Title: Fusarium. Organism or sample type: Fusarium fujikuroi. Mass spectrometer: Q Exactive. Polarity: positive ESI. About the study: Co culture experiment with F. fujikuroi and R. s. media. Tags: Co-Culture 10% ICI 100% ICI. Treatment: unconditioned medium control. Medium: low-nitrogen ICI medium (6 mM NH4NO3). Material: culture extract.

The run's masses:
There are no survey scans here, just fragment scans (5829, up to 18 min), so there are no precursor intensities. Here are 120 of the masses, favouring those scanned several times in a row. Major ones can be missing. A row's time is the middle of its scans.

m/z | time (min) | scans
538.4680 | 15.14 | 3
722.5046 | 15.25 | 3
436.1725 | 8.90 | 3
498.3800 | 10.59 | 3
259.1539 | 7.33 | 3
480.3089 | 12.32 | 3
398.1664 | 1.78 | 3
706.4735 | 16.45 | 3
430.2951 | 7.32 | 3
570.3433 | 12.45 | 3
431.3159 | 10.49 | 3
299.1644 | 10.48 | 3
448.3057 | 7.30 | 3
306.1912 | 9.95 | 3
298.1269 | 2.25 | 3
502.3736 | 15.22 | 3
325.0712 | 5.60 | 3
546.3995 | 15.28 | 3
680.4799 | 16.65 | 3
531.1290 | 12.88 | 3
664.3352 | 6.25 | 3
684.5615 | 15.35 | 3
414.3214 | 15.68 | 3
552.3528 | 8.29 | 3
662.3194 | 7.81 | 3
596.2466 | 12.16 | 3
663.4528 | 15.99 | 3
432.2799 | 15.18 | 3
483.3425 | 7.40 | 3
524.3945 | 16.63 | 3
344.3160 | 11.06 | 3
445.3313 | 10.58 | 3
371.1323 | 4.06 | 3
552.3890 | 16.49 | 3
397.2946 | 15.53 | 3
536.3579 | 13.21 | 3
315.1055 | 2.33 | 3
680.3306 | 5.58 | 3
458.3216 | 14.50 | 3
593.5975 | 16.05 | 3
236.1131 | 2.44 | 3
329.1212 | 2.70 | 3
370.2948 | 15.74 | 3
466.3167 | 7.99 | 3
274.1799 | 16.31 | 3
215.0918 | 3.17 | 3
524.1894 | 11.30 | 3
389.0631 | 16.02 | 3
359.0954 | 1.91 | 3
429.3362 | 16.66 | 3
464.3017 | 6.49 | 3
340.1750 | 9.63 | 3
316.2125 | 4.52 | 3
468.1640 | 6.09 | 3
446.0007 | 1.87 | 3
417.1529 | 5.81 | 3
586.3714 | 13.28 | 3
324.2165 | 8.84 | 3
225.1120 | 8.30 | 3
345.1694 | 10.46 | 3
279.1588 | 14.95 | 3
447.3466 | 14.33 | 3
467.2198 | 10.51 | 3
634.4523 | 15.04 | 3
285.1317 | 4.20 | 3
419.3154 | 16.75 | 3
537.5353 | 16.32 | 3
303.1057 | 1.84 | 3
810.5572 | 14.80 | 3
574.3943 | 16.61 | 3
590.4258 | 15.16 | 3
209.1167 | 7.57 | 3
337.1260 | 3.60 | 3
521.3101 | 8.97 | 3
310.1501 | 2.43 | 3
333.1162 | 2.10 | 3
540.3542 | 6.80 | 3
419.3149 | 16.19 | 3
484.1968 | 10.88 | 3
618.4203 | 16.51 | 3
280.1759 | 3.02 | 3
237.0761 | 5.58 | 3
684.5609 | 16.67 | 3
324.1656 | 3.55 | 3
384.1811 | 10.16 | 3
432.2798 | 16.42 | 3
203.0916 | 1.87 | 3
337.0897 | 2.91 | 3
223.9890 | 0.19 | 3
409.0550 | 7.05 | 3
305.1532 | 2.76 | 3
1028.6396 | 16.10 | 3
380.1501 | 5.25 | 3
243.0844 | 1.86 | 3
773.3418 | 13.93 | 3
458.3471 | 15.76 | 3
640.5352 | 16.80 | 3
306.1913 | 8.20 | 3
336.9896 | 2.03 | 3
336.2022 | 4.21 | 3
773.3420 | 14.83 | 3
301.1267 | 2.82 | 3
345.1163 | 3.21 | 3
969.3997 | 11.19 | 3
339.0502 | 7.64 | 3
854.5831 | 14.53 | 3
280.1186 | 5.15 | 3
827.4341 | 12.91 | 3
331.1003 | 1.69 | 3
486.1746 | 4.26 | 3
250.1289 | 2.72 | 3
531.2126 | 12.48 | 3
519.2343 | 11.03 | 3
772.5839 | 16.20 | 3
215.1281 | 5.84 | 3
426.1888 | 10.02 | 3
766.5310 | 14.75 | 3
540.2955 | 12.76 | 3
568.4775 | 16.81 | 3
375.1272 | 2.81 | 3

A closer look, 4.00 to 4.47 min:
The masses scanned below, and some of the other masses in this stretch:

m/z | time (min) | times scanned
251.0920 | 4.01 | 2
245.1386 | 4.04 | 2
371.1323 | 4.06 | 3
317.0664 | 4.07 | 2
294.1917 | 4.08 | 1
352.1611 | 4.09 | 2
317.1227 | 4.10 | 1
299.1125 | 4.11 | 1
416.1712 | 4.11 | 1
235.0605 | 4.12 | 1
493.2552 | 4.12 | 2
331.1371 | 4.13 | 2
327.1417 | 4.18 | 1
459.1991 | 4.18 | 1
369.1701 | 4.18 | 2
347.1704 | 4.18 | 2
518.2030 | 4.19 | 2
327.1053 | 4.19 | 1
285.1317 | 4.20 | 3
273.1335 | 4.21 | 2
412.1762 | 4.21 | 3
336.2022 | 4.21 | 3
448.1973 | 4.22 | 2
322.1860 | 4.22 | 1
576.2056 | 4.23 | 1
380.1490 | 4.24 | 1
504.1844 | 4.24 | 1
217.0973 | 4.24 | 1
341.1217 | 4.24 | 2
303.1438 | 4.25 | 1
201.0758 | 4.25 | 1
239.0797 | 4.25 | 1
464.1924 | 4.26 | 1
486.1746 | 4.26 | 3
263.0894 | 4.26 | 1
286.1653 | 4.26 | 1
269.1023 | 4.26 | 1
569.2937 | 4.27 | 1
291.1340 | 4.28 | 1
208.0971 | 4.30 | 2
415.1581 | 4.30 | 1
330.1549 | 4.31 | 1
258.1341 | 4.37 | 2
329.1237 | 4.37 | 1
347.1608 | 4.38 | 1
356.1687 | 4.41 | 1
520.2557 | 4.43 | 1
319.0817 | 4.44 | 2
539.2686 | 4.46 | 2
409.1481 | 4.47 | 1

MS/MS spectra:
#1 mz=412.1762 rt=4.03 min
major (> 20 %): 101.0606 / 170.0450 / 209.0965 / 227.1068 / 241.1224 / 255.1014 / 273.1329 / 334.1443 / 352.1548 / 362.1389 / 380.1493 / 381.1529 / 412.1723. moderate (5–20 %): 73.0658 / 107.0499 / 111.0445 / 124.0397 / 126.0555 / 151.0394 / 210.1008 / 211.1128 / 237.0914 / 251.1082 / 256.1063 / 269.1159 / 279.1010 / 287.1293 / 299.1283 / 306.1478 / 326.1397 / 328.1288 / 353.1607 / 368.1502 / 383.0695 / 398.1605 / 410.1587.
Likely metal adduct ion. Estimated probability 0.51.

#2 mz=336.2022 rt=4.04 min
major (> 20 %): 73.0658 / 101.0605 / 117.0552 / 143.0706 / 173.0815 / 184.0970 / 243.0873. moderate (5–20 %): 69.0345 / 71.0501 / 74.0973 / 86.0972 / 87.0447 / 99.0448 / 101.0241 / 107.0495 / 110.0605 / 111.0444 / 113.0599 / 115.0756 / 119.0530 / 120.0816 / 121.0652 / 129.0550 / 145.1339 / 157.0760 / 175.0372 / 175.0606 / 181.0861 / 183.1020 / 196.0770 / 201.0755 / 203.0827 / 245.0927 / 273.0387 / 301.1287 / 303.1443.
Low-mass fragments fit 121.0652 C8H9O+, 117.0552 C5H9O3+, 101.0605 C5H9O2+, 101.0241 C4H5O3+, 73.0658 C4H9O+. Tentative formulas, best first: C15H30NO7+, score 0.35.

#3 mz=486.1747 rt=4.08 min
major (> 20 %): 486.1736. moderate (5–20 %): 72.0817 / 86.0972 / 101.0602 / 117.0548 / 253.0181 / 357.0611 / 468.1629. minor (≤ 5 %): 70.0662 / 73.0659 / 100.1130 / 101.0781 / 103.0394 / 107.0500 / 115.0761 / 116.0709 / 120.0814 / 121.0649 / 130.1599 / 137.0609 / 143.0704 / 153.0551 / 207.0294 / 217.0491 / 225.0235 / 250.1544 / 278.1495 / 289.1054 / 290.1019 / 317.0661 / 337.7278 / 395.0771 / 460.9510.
Low-mass fragments fit 117.0548 C5H9O3+, 115.0761 C6H11O2+, 101.0602 C5H9O2+, 86.0972 C5H12N+, 72.0817 C4H10N+. Often a marker: 86.0972 (leucine or isoleucine immonium); isomers are possible.

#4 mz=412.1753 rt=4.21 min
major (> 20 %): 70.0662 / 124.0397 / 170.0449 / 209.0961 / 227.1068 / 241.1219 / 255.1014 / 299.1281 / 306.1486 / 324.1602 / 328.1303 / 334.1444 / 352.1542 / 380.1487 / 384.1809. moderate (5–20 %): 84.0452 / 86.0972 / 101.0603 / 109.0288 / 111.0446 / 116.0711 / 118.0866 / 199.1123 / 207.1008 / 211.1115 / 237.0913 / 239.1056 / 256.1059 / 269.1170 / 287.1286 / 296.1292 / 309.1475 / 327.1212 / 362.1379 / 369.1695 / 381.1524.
Likely metal adduct ion. Estimated probability 0.51.

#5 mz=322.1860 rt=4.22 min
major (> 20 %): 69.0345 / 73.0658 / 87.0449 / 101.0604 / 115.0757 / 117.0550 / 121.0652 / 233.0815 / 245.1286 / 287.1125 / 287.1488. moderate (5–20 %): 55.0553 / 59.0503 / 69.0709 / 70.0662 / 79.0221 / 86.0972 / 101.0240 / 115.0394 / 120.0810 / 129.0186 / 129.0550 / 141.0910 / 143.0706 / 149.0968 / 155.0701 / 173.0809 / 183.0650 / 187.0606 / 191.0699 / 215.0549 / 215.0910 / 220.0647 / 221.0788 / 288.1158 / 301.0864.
Best ion formula, uncertain: C14H28NO7+. This spectrum alone may not be enough to confirm it. Estimated probability 0.75.

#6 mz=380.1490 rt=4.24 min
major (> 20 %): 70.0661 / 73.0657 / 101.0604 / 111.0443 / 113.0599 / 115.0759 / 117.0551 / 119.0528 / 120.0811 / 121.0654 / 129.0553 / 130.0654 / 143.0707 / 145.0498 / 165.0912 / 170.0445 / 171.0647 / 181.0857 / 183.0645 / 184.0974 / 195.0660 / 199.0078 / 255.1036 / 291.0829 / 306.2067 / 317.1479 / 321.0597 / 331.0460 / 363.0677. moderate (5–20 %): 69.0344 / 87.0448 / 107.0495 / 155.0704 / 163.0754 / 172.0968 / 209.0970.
Assigned ions: 165.0912 C10H13O2+, 101.0604 C5H9O2+. Best ion formula, uncertain: C22H22NO5+. Estimated probability 0.58.

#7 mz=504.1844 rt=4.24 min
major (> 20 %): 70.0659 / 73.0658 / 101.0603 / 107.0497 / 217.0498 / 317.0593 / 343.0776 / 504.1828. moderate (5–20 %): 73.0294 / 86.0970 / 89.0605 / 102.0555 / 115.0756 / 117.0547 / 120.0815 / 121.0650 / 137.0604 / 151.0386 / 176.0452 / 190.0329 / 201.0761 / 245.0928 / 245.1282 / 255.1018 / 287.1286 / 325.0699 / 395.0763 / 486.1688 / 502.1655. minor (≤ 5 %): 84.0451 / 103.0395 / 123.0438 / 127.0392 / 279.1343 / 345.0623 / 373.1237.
Low-mass fragments fit 117.0547 C5H9O3+, 107.0497 C7H7O+, 101.0603 C5H9O2+, 73.0658 C4H9O+, 70.0659 C4H8N+. Often a marker: 70.0659 (proline immonium); isomers are possible.

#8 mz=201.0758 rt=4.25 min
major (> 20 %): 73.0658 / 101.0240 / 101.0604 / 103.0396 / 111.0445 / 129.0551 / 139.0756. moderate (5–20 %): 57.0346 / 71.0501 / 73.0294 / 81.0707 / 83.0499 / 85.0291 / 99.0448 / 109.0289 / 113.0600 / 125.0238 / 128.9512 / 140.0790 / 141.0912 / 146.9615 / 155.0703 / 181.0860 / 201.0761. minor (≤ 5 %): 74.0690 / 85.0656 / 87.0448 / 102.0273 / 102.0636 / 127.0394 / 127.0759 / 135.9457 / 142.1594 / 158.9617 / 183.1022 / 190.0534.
Assigned ions: 101.0604 C5H9O2+, 101.0240 C4H5O3+, 73.0658 C4H9O+. Best ion formula, uncertain: C9H13O5+. Estimated probability 0.82.

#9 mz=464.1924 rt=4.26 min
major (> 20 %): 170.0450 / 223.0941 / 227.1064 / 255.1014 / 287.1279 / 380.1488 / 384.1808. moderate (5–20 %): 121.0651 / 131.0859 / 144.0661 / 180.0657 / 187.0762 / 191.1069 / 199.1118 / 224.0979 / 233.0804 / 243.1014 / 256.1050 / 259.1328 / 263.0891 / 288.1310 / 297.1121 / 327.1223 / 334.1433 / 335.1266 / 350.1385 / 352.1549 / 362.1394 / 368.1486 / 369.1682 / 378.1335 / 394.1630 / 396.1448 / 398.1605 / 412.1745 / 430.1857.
Low-mass fragments fit 144.0661 C6H10NO3+, 131.0859 C10H11+, 121.0651 C8H9O+.

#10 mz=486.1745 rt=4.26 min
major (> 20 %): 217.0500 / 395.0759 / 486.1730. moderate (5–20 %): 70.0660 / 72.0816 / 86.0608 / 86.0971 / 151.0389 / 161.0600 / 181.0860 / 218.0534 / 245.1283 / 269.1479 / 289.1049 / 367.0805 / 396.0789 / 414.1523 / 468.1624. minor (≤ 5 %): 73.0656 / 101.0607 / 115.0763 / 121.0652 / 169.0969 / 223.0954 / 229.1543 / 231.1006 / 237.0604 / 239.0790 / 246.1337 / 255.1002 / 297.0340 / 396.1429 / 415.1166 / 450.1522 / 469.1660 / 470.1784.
Low-mass fragments fit 101.0607 C5H9O2+, 86.0971 C5H12N+, 86.0608 C4H8NO+, 72.0816 C4H10N+, 70.0660 C4H8N+.

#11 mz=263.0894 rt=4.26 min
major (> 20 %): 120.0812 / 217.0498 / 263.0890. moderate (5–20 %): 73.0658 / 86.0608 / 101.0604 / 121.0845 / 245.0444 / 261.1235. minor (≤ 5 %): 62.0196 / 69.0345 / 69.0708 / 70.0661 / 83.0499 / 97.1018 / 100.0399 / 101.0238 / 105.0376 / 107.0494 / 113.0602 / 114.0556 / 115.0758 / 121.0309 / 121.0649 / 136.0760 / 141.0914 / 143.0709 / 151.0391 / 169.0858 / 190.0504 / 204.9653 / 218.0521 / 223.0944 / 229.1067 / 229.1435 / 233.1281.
Low-mass fragments fit 120.0812 C8H10N+, 101.0604 C5H9O2+, 86.0608 C4H8NO+, 73.0658 C4H9O+, 69.0708 C5H9+. Often a marker: 120.0812 (phenylalanine immonium); isomers are possible.

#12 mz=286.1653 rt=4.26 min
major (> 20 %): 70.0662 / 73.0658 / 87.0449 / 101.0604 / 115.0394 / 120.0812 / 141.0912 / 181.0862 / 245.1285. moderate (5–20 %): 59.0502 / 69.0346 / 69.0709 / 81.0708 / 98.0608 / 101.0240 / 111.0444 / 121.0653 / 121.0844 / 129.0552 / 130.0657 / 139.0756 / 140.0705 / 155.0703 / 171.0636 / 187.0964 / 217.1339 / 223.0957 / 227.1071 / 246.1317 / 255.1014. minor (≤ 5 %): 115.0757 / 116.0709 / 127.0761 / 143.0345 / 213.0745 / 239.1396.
Low-mass fragments fit 120.0812 C8H10N+, 115.0394 C5H7O3+, 101.0604 C5H9O2+, 87.0449 C4H7O2+, 73.0658 C4H9O+. Often a marker: 120.0812 (phenylalanine immonium); isomers are possible.

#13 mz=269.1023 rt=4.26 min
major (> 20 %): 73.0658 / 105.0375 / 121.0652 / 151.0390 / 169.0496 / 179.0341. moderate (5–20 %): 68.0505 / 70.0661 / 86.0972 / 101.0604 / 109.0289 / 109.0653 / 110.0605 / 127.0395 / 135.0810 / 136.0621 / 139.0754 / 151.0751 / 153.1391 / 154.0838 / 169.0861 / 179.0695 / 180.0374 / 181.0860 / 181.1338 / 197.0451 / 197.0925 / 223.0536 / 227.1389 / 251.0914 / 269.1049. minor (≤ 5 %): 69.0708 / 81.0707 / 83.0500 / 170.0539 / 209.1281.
Low-mass fragments fit 127.0395 C6H7O3+, 121.0652 C8H9O+, 101.0604 C5H9O2+, 86.0972 C5H12N+, 73.0658 C4H9O+. Often a marker: 86.0972 (leucine or isoleucine immonium); isomers are possible.

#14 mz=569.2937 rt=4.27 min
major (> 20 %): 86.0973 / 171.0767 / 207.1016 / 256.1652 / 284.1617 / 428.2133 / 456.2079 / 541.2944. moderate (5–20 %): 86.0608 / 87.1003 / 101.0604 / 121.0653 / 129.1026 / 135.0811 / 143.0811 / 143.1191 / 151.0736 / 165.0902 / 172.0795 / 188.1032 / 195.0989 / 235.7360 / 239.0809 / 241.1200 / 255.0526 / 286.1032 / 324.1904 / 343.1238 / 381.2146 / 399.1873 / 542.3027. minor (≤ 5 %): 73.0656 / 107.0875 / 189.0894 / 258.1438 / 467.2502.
Low-mass fragments fit 171.0767 C7H11N2O3+, 121.0653 C8H9O+, 101.0604 C5H9O2+, 86.0973 C5H12N+, 86.0608 C4H8NO+. Often a marker: 86.0973 (leucine or isoleucine immonium); isomers are possible.

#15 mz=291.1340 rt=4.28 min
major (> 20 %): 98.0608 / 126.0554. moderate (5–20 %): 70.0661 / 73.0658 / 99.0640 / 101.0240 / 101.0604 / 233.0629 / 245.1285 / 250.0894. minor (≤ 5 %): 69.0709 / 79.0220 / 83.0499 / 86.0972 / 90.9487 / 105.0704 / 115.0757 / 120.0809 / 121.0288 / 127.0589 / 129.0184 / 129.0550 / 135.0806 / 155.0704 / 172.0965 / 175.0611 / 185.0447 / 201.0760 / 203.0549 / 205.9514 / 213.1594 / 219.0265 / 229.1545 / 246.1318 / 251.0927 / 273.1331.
Likely formula C15H18N2O4 ([M+H]+, ion C15H19N2O4+). Estimated probability 0.93. Likely class: Carboxylic acids and derivatives.
Chance of each structure for C15H18N2O4 [M+H]+:
- O=CN1CCCC1C(=O)NC(Cc1ccccc1)C(=O)O (in silico): 0.13
- O=C(CN1CCCC1=O)NC(Cc1ccccc1)C(=O)O: 0.05
- something else: 0.82

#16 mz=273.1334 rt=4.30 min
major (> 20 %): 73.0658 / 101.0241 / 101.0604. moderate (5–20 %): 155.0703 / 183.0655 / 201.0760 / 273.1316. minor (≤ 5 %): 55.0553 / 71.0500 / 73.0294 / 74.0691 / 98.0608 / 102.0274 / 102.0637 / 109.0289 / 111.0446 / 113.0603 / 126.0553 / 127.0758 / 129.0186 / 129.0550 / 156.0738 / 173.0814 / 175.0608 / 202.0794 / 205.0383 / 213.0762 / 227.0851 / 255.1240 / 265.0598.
Fragments: 101.0604 C5H9O2+, 101.0241 C4H5O3+, 73.0658 C4H9O+. Formula only (level 4): ion C13H21O6+; adduct uncertain.

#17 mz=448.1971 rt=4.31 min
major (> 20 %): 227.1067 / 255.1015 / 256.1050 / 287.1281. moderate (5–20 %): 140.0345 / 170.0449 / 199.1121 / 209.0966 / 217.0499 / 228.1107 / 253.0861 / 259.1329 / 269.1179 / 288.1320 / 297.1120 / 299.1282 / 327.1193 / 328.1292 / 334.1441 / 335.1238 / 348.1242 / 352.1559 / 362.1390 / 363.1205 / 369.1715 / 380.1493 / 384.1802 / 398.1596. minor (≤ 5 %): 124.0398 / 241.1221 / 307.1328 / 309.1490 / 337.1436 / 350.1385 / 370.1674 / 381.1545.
Best ion formula, uncertain: C23H30NO8+. Another ion of the same compound would help confirm this. Estimated probability 0.73.

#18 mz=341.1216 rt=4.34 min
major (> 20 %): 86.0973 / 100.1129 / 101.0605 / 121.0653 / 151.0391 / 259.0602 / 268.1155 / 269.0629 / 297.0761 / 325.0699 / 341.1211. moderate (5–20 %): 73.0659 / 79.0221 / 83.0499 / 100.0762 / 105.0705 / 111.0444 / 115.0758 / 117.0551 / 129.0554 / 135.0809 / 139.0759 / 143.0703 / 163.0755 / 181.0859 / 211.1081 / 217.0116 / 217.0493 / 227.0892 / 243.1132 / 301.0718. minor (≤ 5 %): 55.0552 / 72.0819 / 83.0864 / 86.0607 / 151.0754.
Low-mass fragments fit 121.0653 C8H9O+, 111.0444 C6H7O2+, 101.0605 C5H9O2+, 100.1129 C6H14N+, 86.0973 C5H12N+. Often a marker: 86.0973 (leucine or isoleucine immonium); isomers are possible.

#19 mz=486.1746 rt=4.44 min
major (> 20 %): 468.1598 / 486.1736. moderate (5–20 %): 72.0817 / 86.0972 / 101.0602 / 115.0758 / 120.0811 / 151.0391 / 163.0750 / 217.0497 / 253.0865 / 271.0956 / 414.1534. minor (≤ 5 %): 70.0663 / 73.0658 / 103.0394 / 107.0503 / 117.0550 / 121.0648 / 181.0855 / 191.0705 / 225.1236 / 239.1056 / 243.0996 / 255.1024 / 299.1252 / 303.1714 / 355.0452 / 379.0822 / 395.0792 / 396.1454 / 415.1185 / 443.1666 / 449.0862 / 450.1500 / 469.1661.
Low-mass fragments fit 120.0811 C8H10N+, 115.0758 C6H11O2+, 101.0602 C5H9O2+, 86.0972 C5H12N+, 72.0817 C4H10N+. Often a marker: 120.0811 (phenylalanine immonium), 86.0972 (leucine or isoleucine immonium); isomers are possible.

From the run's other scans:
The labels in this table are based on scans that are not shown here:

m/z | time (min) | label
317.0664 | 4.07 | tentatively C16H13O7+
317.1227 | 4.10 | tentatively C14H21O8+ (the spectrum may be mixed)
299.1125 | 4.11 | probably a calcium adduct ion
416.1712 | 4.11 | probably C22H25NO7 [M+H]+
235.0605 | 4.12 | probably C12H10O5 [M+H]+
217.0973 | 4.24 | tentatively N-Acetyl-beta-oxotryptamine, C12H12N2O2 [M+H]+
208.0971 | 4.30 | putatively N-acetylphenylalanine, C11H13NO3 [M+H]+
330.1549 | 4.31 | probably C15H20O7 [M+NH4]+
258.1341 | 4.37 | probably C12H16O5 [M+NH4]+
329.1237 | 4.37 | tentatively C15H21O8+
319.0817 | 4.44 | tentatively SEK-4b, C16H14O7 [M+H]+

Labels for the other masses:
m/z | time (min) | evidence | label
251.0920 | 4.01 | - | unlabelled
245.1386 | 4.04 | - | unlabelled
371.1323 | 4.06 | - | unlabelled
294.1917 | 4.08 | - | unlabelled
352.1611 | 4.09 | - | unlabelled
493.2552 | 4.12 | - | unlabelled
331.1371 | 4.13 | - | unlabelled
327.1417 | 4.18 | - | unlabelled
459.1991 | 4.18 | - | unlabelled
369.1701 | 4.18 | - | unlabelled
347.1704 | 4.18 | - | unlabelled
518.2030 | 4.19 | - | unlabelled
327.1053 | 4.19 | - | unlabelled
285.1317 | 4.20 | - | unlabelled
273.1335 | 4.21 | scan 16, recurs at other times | C13H21O6+ (perhaps background, or a peak's tail)
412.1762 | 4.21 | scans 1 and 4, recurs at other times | probably a metal adduct ion (perhaps background, or a peak's tail)
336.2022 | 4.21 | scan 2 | unlabelled
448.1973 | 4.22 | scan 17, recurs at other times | tentatively C23H30NO8+ (perhaps background, or a peak's tail)
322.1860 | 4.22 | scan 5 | tentatively C14H28NO7+
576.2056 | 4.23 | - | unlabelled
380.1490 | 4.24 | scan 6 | tentatively C22H22NO5+
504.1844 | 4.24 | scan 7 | unlabelled
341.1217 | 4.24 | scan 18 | unlabelled
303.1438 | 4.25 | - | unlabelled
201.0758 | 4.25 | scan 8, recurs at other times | tentatively C9H13O5+ (perhaps background, or a peak's tail)
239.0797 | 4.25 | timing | probably [M+Na]+ of the molecule that gives 217.0973 (tentatively N-Acetyl-beta-oxotryptamine)
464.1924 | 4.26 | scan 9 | unlabelled
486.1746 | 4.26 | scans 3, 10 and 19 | unlabelled
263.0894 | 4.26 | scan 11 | unlabelled
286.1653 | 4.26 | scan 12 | unlabelled
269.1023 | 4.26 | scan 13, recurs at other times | unlabelled (perhaps background, or a peak's tail)
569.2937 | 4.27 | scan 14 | unlabelled
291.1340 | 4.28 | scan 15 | probably C15H18N2O4 [M+H]+
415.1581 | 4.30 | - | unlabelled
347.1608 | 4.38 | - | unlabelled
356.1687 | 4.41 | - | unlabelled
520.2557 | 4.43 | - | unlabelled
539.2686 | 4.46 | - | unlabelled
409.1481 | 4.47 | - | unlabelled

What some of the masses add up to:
- At 4.24 min, 2 masses probably come from one molecule, tentatively N-Acetyl-beta-oxotryptamine (C12H12N2O2): 217.0973 [M+H]+ and 239.0797 [M+Na]+.